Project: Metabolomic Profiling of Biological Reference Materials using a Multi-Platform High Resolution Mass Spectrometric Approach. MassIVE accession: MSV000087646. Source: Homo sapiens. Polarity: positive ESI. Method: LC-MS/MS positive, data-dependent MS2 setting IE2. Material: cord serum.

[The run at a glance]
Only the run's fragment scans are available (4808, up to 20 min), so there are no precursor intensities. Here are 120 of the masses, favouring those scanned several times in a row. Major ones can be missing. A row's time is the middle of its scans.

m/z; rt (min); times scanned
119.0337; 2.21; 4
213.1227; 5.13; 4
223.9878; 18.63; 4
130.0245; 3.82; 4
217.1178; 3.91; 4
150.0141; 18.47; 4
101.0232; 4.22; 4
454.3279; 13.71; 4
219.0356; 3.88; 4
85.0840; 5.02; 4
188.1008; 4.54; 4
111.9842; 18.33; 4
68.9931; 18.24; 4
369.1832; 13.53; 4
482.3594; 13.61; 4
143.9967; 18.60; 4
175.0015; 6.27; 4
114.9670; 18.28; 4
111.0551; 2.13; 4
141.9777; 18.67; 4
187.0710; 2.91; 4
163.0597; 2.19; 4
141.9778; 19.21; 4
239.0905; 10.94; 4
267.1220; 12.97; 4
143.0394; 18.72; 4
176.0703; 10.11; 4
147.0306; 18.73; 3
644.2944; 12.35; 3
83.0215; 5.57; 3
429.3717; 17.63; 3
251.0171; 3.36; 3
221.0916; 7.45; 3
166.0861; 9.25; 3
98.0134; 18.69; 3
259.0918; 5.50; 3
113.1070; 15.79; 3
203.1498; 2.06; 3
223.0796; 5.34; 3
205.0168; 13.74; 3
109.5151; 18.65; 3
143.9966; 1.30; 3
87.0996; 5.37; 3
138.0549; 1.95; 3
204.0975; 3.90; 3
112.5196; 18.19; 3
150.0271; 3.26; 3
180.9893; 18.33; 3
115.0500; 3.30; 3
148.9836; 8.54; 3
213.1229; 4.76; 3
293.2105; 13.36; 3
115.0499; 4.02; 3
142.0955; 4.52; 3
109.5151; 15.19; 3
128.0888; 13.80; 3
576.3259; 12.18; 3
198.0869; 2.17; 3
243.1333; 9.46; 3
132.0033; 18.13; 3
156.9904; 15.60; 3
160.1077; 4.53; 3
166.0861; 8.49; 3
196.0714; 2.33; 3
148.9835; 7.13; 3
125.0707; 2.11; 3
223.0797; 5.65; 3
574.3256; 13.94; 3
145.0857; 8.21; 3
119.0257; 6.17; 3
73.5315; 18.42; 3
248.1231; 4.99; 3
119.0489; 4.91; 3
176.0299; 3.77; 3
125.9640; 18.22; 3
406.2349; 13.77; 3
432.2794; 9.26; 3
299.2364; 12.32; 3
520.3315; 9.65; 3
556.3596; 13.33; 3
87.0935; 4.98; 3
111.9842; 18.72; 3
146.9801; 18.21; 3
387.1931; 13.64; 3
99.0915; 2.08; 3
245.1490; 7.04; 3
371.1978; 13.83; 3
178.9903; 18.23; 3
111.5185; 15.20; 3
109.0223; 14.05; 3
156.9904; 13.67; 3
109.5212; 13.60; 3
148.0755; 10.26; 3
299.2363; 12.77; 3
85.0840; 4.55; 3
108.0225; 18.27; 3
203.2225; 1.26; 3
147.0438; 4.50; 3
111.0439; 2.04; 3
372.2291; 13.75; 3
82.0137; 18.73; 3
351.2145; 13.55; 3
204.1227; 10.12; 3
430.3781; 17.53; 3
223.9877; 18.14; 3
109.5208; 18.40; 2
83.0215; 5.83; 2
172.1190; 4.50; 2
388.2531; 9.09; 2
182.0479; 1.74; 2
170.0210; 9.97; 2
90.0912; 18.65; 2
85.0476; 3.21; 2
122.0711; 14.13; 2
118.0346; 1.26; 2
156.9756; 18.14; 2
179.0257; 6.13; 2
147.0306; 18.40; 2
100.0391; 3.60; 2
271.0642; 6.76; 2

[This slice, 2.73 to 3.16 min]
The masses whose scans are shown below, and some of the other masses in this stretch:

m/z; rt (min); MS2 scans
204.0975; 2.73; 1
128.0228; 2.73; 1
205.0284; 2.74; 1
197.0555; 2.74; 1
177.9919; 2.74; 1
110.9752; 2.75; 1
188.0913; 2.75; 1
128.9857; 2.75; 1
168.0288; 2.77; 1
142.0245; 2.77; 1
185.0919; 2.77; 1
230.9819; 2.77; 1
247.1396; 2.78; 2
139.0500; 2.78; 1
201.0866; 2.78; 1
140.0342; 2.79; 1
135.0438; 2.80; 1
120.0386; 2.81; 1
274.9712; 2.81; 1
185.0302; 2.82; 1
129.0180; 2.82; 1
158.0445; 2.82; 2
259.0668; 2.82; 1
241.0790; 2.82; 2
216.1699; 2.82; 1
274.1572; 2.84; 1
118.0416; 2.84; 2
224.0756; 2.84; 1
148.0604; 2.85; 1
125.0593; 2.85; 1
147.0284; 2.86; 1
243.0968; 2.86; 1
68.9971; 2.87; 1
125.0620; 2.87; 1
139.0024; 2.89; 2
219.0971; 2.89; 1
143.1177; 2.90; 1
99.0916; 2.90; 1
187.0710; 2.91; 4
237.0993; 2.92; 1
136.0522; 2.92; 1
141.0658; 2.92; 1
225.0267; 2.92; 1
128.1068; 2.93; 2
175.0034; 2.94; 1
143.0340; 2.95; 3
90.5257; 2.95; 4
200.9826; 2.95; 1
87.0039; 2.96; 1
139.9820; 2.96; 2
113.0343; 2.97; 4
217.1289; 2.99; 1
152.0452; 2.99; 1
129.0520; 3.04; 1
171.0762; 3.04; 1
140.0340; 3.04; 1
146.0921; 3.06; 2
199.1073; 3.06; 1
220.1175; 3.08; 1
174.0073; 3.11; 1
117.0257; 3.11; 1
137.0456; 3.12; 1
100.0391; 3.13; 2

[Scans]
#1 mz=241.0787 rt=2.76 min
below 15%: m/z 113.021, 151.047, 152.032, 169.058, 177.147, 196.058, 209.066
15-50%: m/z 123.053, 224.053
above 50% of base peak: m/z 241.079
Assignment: Tentatively N-lactoylglutamine, CC(O)C(=O)NC(CCC(N)=O)C(=O)O (C8H14N2O5, [M+Na]+). Class: Carboxylic acids and derivatives.
Chance of each structure for C8H14N2O5 [M+Na]+: N-lactoylglutamine, CC(O)C(=O)NC(CCC(N)=O)C(=O)O: 0.66 | something else: 0.34
Fragment ions: m/z 241.079 precursor | m/z 224.053 C8H11NNaO5+ (NH3 lost) | m/z 196.058 C7H11NNaO4+ (CH3NO lost) | m/z 169.058 C5H10N2NaO3+ (C3H4O2 lost) | m/z 152.032 C5H7NNaO3+ (C3H7NO2 lost) | m/z 151.047 C5H8N2NaO2+ (C3H6O3 lost) | m/z 123.053 C4H8N2NaO+ (C4H6O4 lost) | m/z 113.021 C3H6NaO3+ (C5H8N2O2 lost)

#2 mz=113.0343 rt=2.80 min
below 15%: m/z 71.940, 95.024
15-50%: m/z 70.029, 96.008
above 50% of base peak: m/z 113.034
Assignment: Ion formula C4H5N2O2+; adduct and structure open.
Fragment ions: m/z 113.034 precursor | m/z 96.008 C4H2NO2+ (NH3 lost) | m/z 95.024 C4H3N2O+ (H2O lost) | m/z 70.029 C3H4NO+ (HNCO lost)

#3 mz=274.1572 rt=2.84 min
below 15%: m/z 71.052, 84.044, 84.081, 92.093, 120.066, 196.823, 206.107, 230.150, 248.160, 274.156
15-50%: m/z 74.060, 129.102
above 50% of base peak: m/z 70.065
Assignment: By mass alone: 129.102 C6H13N2O+, 84.081 C5H10N+, 74.060 C3H8NO+, 70.065 C4H8N+. Formula: undetermined. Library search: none.

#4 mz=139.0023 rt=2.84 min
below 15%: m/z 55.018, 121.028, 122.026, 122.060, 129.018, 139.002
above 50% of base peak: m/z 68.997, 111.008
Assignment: Ion formula C6H3O4+; adduct and structure open.
Chance of each structure for C6H4O5 [M+H-H2O]+: 2-hydroxy-6-oxopyran-4-carboxylic acid, O=C(O)c1cc(O)oc(=O)c1: 0.05 | 4-hydroxy-6-oxopyran-3-carboxylic acid, O=C(O)c1coc(=O)cc1O: 0.05 | 4-hydroxy-6-oxopyran-2-carboxylic acid, O=C(O)c1cc(O)cc(=O)o1: 0.04 | something else: 0.86
Fragment ions: m/z 139.002 precursor | m/z 111.008 C5H3O3+ (CO lost) | m/z 68.997 C3HO2+ (C3H2O2 lost) | m/z 55.018 C3H3O+ (C3O3 lost)

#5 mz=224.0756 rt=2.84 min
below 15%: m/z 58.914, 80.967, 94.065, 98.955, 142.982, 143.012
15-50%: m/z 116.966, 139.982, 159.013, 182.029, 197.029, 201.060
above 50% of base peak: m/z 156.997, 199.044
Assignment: Neutral losses: C3H6 to 182.029. By mass alone: 94.065 C6H8N+. Formula: undetermined. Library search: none.

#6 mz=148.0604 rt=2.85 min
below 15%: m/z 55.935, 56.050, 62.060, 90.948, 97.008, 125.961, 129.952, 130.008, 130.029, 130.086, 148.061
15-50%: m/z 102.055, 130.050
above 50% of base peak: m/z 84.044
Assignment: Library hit: glutamic acid; C5H9NO4; [M+H]+; NC(CCC(=O)O)C(=O)O. Class: Organic acids and derivatives > Carboxylic acids and derivatives.
Fragment ions: m/z 148.061 precursor | m/z 130.050 C5H8NO3+ (H2O lost) | m/z 102.055 C4H8NO2+ (CH2O2 lost) | m/z 84.044 C4H6NO+ (CH2O2 + H2O lost) | m/z 56.050 C3H6N+ (C2H4O4 lost)

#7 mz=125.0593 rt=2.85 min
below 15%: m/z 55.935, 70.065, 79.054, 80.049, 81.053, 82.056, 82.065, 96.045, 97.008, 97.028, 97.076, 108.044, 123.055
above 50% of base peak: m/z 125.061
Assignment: Neutral losses: C2H4 to 97.028. By mass alone: 97.028 C5H5O2+, 96.045 C5H6NO+, 80.049 C5H6N+, 79.054 C6H7+. Formula: undetermined. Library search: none.

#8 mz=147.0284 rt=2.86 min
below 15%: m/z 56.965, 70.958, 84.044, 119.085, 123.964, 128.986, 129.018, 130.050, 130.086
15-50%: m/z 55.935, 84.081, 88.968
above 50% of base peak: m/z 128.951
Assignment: Reads as inorganic or metal-containing ion.

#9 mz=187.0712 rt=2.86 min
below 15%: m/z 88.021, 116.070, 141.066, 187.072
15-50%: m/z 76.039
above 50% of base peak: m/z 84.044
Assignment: Ion formula C7H11N2O4+; adduct and structure open. Class: Carboxylic acids and derivatives.
Chance of each structure: NC(CCC(=O)O)C(=O)NCC(=O)O as [M+H-H2O]+: 0.28 | Pyroglutamylglycine, O=C(O)CNC(=O)C1CCC(O)=N1 as [M+H]+: 0.19 | something else: 0.53
Fragment ions: m/z 187.072 precursor | m/z 116.070 C5H10NO2+ (C2HNO2 lost) | m/z 84.044 C4H6NO+ (C3H5NO3 lost) | m/z 76.039 C2H6NO2+ (C5H5NO2 lost)

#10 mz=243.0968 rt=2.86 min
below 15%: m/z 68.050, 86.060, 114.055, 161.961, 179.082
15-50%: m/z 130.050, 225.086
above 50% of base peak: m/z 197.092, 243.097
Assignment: Likely formula C10H14N2O5 ([M+H]+, ion C10H15N2O5+). Class: Carboxylic acids and derivatives.
Fragment ions: m/z 243.097 precursor | m/z 225.086 C10H13N2O4+ (H2O lost) | m/z 197.092 C9H13N2O3+ (CH2O2 lost) | m/z 179.082 C9H11N2O2+ (CH2O2 + H2O lost) | m/z 130.050 C5H8NO3+ (C5H7NO2 lost) | m/z 114.055 C5H8NO2+ (C5H7NO3 lost) | m/z 86.060 C4H8NO+ (C6H7NO4 lost) | m/z 68.050 C4H6N+ (C6H9NO5 lost)

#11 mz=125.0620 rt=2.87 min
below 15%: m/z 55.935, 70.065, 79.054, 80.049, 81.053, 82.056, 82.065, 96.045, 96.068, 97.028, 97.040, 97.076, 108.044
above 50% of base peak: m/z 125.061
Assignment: Neutral losses: HNCO to 82.056. Formula: undetermined. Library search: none.

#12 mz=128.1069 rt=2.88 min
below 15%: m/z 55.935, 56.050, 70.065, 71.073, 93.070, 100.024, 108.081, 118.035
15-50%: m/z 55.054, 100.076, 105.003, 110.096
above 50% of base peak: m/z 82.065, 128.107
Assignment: Ion formula C7H14NO+; adduct and structure open.
Chance of each structure for C7H13NO [M+H]+: 3-imino-5-methylhexan-2-one, CC(=O)C(=N)CC(C)C: 0.11 | 1-(pyrrolidin-1-yl)propan-2-one, CC(=O)CN1CCCC1: 0.03 | something else: 0.86
Fragment ions: m/z 128.107 precursor | m/z 110.096 C7H12N+ (H2O lost) | m/z 100.076 C5H10NO+ (C2H4 lost) | m/z 93.070 C7H9+ (H2O + NH3 lost) | m/z 82.065 C5H8N+ (C2H6O lost) | m/z 70.065 C4H8N+ (C3H6O lost) | m/z 56.050 C3H6N+ (C4H8O lost) | m/z 55.054 C4H7+ (C3H7NO lost)

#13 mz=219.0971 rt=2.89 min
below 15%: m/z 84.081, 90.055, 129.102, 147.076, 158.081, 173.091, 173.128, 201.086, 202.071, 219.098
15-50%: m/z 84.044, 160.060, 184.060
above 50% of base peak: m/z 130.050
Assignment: Elutes with scan 1, and the two masses fit one molecule, C8H14N2O5, as [M+Na]+ there and [M+H]+ here. So this ion is probably C8H15N2O5+.
Chance of each structure for C8H14N2O5 [M+H]+: N-lactoylglutamine, CC(O)C(=O)NC(CCC(N)=O)C(=O)O: 0.49 | something else: 0.51
Fragment ions: m/z 219.098 precursor | m/z 202.071 C8H12NO5+ (NH3 lost) | m/z 201.086 C8H13N2O4+ (H2O lost) | m/z 184.060 C8H10NO4+ (H2O + NH3 lost) | m/z 173.091 C7H13N2O3+ (CH2O2 lost) | m/z 160.060 C6H10NO4+ (C2H5NO lost) | m/z 158.081 C7H12NO3+ (CH3NO2 lost) | m/z 147.076 C5H11N2O3+ (C3H4O2 lost) | m/z 130.050 C5H8NO3+ (C3H7NO2 lost) | m/z 129.102 C6H13N2O+ (C2H2O4 lost) | m/z 90.055 C3H8NO2+ (C5H7NO3 lost) | m/z 84.081 C5H10N+ (C3H5NO5 lost) | m/z 84.044 C4H6NO+ (C4H9NO4 lost)

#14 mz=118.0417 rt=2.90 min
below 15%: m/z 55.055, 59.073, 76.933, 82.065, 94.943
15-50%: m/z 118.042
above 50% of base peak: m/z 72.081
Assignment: By mass alone: 55.055 C4H7+. Formula: undetermined. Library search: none.

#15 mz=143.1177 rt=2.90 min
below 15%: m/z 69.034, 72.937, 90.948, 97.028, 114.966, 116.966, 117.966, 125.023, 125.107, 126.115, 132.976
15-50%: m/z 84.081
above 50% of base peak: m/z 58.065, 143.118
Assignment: Ion formula C7H15N2O+; adduct and structure open.
Fragment ions: m/z 143.118 precursor | m/z 125.107 C7H13N2+ (H2O lost) | m/z 84.081 C5H10N+ (C2H5NO lost) | m/z 69.034 C4H5O+ (C3H10N2 lost) | m/z 58.065 C3H8N+ (C4H7NO lost)

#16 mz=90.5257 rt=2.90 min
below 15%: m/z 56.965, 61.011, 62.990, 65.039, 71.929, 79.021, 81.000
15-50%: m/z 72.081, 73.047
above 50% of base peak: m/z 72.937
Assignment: Formula: undetermined. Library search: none.

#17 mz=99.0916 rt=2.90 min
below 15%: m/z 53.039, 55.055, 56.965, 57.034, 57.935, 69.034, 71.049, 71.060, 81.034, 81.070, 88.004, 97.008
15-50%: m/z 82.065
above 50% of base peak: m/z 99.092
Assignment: Likely formula C5H10N2 ([M+H]+, ion C5H11N2+).

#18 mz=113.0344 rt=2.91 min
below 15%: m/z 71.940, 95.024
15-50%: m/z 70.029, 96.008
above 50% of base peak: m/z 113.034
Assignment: Ion formula C4H5N2O2+; adduct and structure open. Class: Diazines.
Fragment ions: m/z 113.034 precursor | m/z 96.008 C4H2NO2+ (NH3 lost) | m/z 95.024 C4H3N2O+ (H2O lost) | m/z 70.029 C3H4NO+ (HNCO lost)

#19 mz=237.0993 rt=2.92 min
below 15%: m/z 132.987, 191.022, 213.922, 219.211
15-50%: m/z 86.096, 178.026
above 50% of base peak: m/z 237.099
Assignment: Neutral losses: C3H9N to 178.026. By mass alone: 86.096 C5H12N+. Formula: undetermined. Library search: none.

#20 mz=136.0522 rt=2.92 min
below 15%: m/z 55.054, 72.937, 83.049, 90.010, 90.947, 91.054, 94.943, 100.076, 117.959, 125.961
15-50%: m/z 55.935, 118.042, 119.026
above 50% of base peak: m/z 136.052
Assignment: Neutral losses: NH3 to 119.026, H2O to 118.042, HCl to 100.076, C2H6O to 90.010. By mass alone: 100.076 C5H10NO+, 91.054 C7H7+, 83.049 C5H7O+, 55.054 C4H7+. Formula: undetermined. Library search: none.

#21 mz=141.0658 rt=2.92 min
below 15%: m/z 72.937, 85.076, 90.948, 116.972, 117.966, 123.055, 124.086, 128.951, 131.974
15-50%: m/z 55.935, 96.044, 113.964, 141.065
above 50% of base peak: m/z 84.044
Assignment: Ion formula C6H9N2O2+; adduct and structure open.
Fragment ions: m/z 141.065 precursor | m/z 123.055 C6H7N2O+ (H2O lost) | m/z 96.044 C5H6NO+ (CH3NO lost) | m/z 85.076 C4H9N2+ (C2O2 lost) | m/z 84.044 C4H6NO+ (C2H3NO lost)

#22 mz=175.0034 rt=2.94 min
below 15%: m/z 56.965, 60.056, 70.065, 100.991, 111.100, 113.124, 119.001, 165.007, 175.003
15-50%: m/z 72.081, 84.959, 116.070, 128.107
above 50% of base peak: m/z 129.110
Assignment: Formula: undetermined. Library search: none.

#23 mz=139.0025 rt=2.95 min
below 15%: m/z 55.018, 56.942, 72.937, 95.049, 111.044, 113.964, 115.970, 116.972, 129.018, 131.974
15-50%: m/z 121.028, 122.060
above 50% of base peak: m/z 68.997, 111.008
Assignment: Ion formula C6H3O4+; adduct and structure open. This ion alone may not settle the call.
Fragment ions: m/z 111.008 C5H3O3+ (CO lost) | m/z 68.997 C3HO2+ (C3H2O2 lost) | m/z 55.018 C3H3O+ (C3O3 lost)

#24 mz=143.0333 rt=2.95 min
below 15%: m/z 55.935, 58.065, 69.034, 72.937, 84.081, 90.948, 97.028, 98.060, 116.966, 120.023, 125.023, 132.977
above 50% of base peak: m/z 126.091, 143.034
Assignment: Likely formula C6H6O4 ([M+H]+, ion C6H7O4+).

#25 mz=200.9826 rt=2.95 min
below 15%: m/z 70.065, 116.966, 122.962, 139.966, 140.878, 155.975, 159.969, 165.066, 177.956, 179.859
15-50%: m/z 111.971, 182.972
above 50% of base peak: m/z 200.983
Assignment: Reads as inorganic or metal-containing ion.

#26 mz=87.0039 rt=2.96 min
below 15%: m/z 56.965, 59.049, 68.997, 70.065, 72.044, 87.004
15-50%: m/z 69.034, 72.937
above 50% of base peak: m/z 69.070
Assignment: Formula: undetermined. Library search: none.

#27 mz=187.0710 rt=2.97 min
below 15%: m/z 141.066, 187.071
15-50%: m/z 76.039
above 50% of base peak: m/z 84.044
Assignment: Ion formula C7H11N2O4+; adduct and structure open.
Chance of each structure: NC(CCC(=O)O)C(=O)NCC(=O)O as [M+H-H2O]+: 0.28 | Pyroglutamylglycine, O=C(O)CNC(=O)C1CCC(O)=N1 as [M+H]+: 0.19 | something else: 0.53
Fragment ions: m/z 187.071 precursor | m/z 84.044 C4H6NO+ (C3H5NO3 lost) | m/z 76.039 C2H6NO2+ (C5H5NO2 lost)

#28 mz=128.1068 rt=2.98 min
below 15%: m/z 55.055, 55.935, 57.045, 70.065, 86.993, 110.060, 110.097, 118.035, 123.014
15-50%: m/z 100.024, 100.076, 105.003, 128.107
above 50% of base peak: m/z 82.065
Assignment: Ion formula C7H14NO+; adduct and structure open.
Chance of each structure for C7H13NO [M+H]+: 3-imino-5-methylhexan-2-one, CC(=O)C(=N)CC(C)C: 0.11 | 1-(pyrrolidin-1-yl)propan-2-one, CC(=O)CN1CCCC1: 0.03 | something else: 0.86
Fragment ions: m/z 128.107 precursor | m/z 110.097 C7H12N+ (H2O lost) | m/z 100.076 C5H10NO+ (C2H4 lost) | m/z 82.065 C5H8N+ (C2H6O lost) | m/z 70.065 C4H8N+ (C3H6O lost) | m/z 55.055 C4H7+ (C3H7NO lost)

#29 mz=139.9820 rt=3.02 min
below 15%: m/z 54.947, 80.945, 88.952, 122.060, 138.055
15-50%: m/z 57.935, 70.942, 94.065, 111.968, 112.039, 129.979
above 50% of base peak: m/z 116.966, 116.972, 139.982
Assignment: Reads as inorganic or metal-containing ion.

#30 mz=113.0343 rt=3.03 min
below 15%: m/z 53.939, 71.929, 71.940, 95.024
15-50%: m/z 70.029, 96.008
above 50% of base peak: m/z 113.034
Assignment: [M+H]+ of C4H4N2O2, probably Uracil, O=c1cc[nH]c(=O)[nH]1.
Chance of each structure for C4H4N2O2 [M+H]+: Uracil, O=c1cc[nH]c(=O)[nH]1: 0.79 | something else: 0.21
Fragment ions: m/z 113.034 precursor | m/z 96.008 C4H2NO2+ (NH3 lost) | m/z 95.024 C4H3N2O+ (H2O lost) | m/z 70.029 C3H4NO+ (HNCO lost)

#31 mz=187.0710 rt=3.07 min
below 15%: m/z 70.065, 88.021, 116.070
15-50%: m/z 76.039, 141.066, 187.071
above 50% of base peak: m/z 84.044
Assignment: Ion formula C7H11N2O4+; adduct and structure open. Class: Carboxylic acids and derivatives.
Chance of each structure: NC(CCC(=O)O)C(=O)NCC(=O)O as [M+H-H2O]+: 0.28 | Pyroglutamylglycine, O=C(O)CNC(=O)C1CCC(O)=N1 as [M+H]+: 0.19 | something else: 0.53
Fragment ions: m/z 187.071 precursor | m/z 141.066 C6H9N2O2+ (CH2O2 lost) | m/z 116.070 C5H10NO2+ (C2HNO2 lost) | m/z 84.044 C4H6NO+ (C3H5NO3 lost) | m/z 76.039 C2H6NO2+ (C5H5NO2 lost)

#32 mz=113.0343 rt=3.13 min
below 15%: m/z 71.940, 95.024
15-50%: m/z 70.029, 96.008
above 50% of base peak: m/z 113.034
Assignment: [M+H]+ of C4H4N2O2, probably Uracil, O=c1cc[nH]c(=O)[nH]1. Class: Diazines.
Chance of each structure for C4H4N2O2 [M+H]+: Uracil, O=c1cc[nH]c(=O)[nH]1: 0.80 | something else: 0.20
Fragment ions: m/z 113.034 precursor | m/z 96.008 C4H2NO2+ (NH3 lost) | m/z 95.024 C4H3N2O+ (H2O lost) | m/z 70.029 C3H4NO+ (HNCO lost)

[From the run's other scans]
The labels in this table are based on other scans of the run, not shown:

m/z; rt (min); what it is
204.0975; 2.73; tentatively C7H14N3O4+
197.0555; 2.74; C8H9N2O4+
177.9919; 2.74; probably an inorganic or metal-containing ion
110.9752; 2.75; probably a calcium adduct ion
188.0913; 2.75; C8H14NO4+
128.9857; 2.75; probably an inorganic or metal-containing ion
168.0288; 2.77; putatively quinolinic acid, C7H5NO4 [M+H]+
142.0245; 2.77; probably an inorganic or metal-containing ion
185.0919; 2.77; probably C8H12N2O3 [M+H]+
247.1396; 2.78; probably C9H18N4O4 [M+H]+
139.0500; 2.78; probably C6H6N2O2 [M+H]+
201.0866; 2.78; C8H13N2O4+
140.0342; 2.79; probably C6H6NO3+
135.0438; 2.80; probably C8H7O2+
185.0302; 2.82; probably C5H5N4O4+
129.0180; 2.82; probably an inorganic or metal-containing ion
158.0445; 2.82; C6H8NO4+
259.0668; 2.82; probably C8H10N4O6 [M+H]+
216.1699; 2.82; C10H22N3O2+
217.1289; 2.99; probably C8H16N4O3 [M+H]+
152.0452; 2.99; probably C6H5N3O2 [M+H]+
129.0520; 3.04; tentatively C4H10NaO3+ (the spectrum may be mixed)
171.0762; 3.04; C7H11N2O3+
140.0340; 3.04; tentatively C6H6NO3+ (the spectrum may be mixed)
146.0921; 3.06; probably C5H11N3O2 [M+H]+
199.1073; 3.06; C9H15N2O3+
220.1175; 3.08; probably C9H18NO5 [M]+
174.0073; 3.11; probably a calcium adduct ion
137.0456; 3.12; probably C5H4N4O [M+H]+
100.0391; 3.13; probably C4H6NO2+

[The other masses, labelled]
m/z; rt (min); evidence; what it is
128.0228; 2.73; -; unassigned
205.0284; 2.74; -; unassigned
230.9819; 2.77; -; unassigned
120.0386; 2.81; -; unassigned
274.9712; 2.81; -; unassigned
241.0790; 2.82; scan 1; tentatively N-lactoylglutamine, C8H14N2O5 [M+Na]+
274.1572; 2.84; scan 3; unassigned
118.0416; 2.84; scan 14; unassigned
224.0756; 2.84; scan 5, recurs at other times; unassigned (perhaps background, or a peak's tail)
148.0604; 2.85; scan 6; putatively glutamic acid, C5H9NO4 [M+H]+
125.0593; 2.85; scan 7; unassigned
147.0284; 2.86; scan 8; probably an inorganic or metal-containing ion
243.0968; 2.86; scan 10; probably C10H14N2O5 [M+H]+
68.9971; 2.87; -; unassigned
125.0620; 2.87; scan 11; unassigned
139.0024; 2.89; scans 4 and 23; C6H3O4+
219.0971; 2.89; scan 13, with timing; probably [M+H]+ of the molecule that gives 241.0790 (tentatively N-lactoylglutamine)
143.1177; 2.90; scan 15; C7H15N2O+
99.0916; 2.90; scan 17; probably C5H10N2 [M+H]+
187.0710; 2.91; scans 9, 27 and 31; C7H11N2O4+
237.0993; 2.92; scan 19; unassigned
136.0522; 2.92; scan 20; unassigned
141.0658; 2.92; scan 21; C6H9N2O2+
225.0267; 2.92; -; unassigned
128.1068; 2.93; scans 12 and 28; C7H14NO+
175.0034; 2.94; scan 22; unassigned
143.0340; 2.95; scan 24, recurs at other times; probably C6H6O4 [M+H]+ (perhaps background, or a peak's tail)
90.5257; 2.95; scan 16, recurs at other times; unassigned (perhaps background, or a peak's tail)
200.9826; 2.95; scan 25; probably an inorganic or metal-containing ion
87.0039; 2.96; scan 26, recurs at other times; unassigned (perhaps background, or a peak's tail)
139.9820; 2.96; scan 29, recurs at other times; probably an inorganic or metal-containing ion (perhaps background, or a peak's tail)
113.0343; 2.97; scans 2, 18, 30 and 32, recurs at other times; likely Uracil, C4H4N2O2 [M+H]+ (perhaps background, or a peak's tail)
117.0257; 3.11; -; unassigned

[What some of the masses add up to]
- At 2.82 min, 2 masses probably come from one molecule, tentatively N-lactoylglutamine (C8H14N2O5): 241.0790 [M+Na]+ and 219.0971 [M+H]+.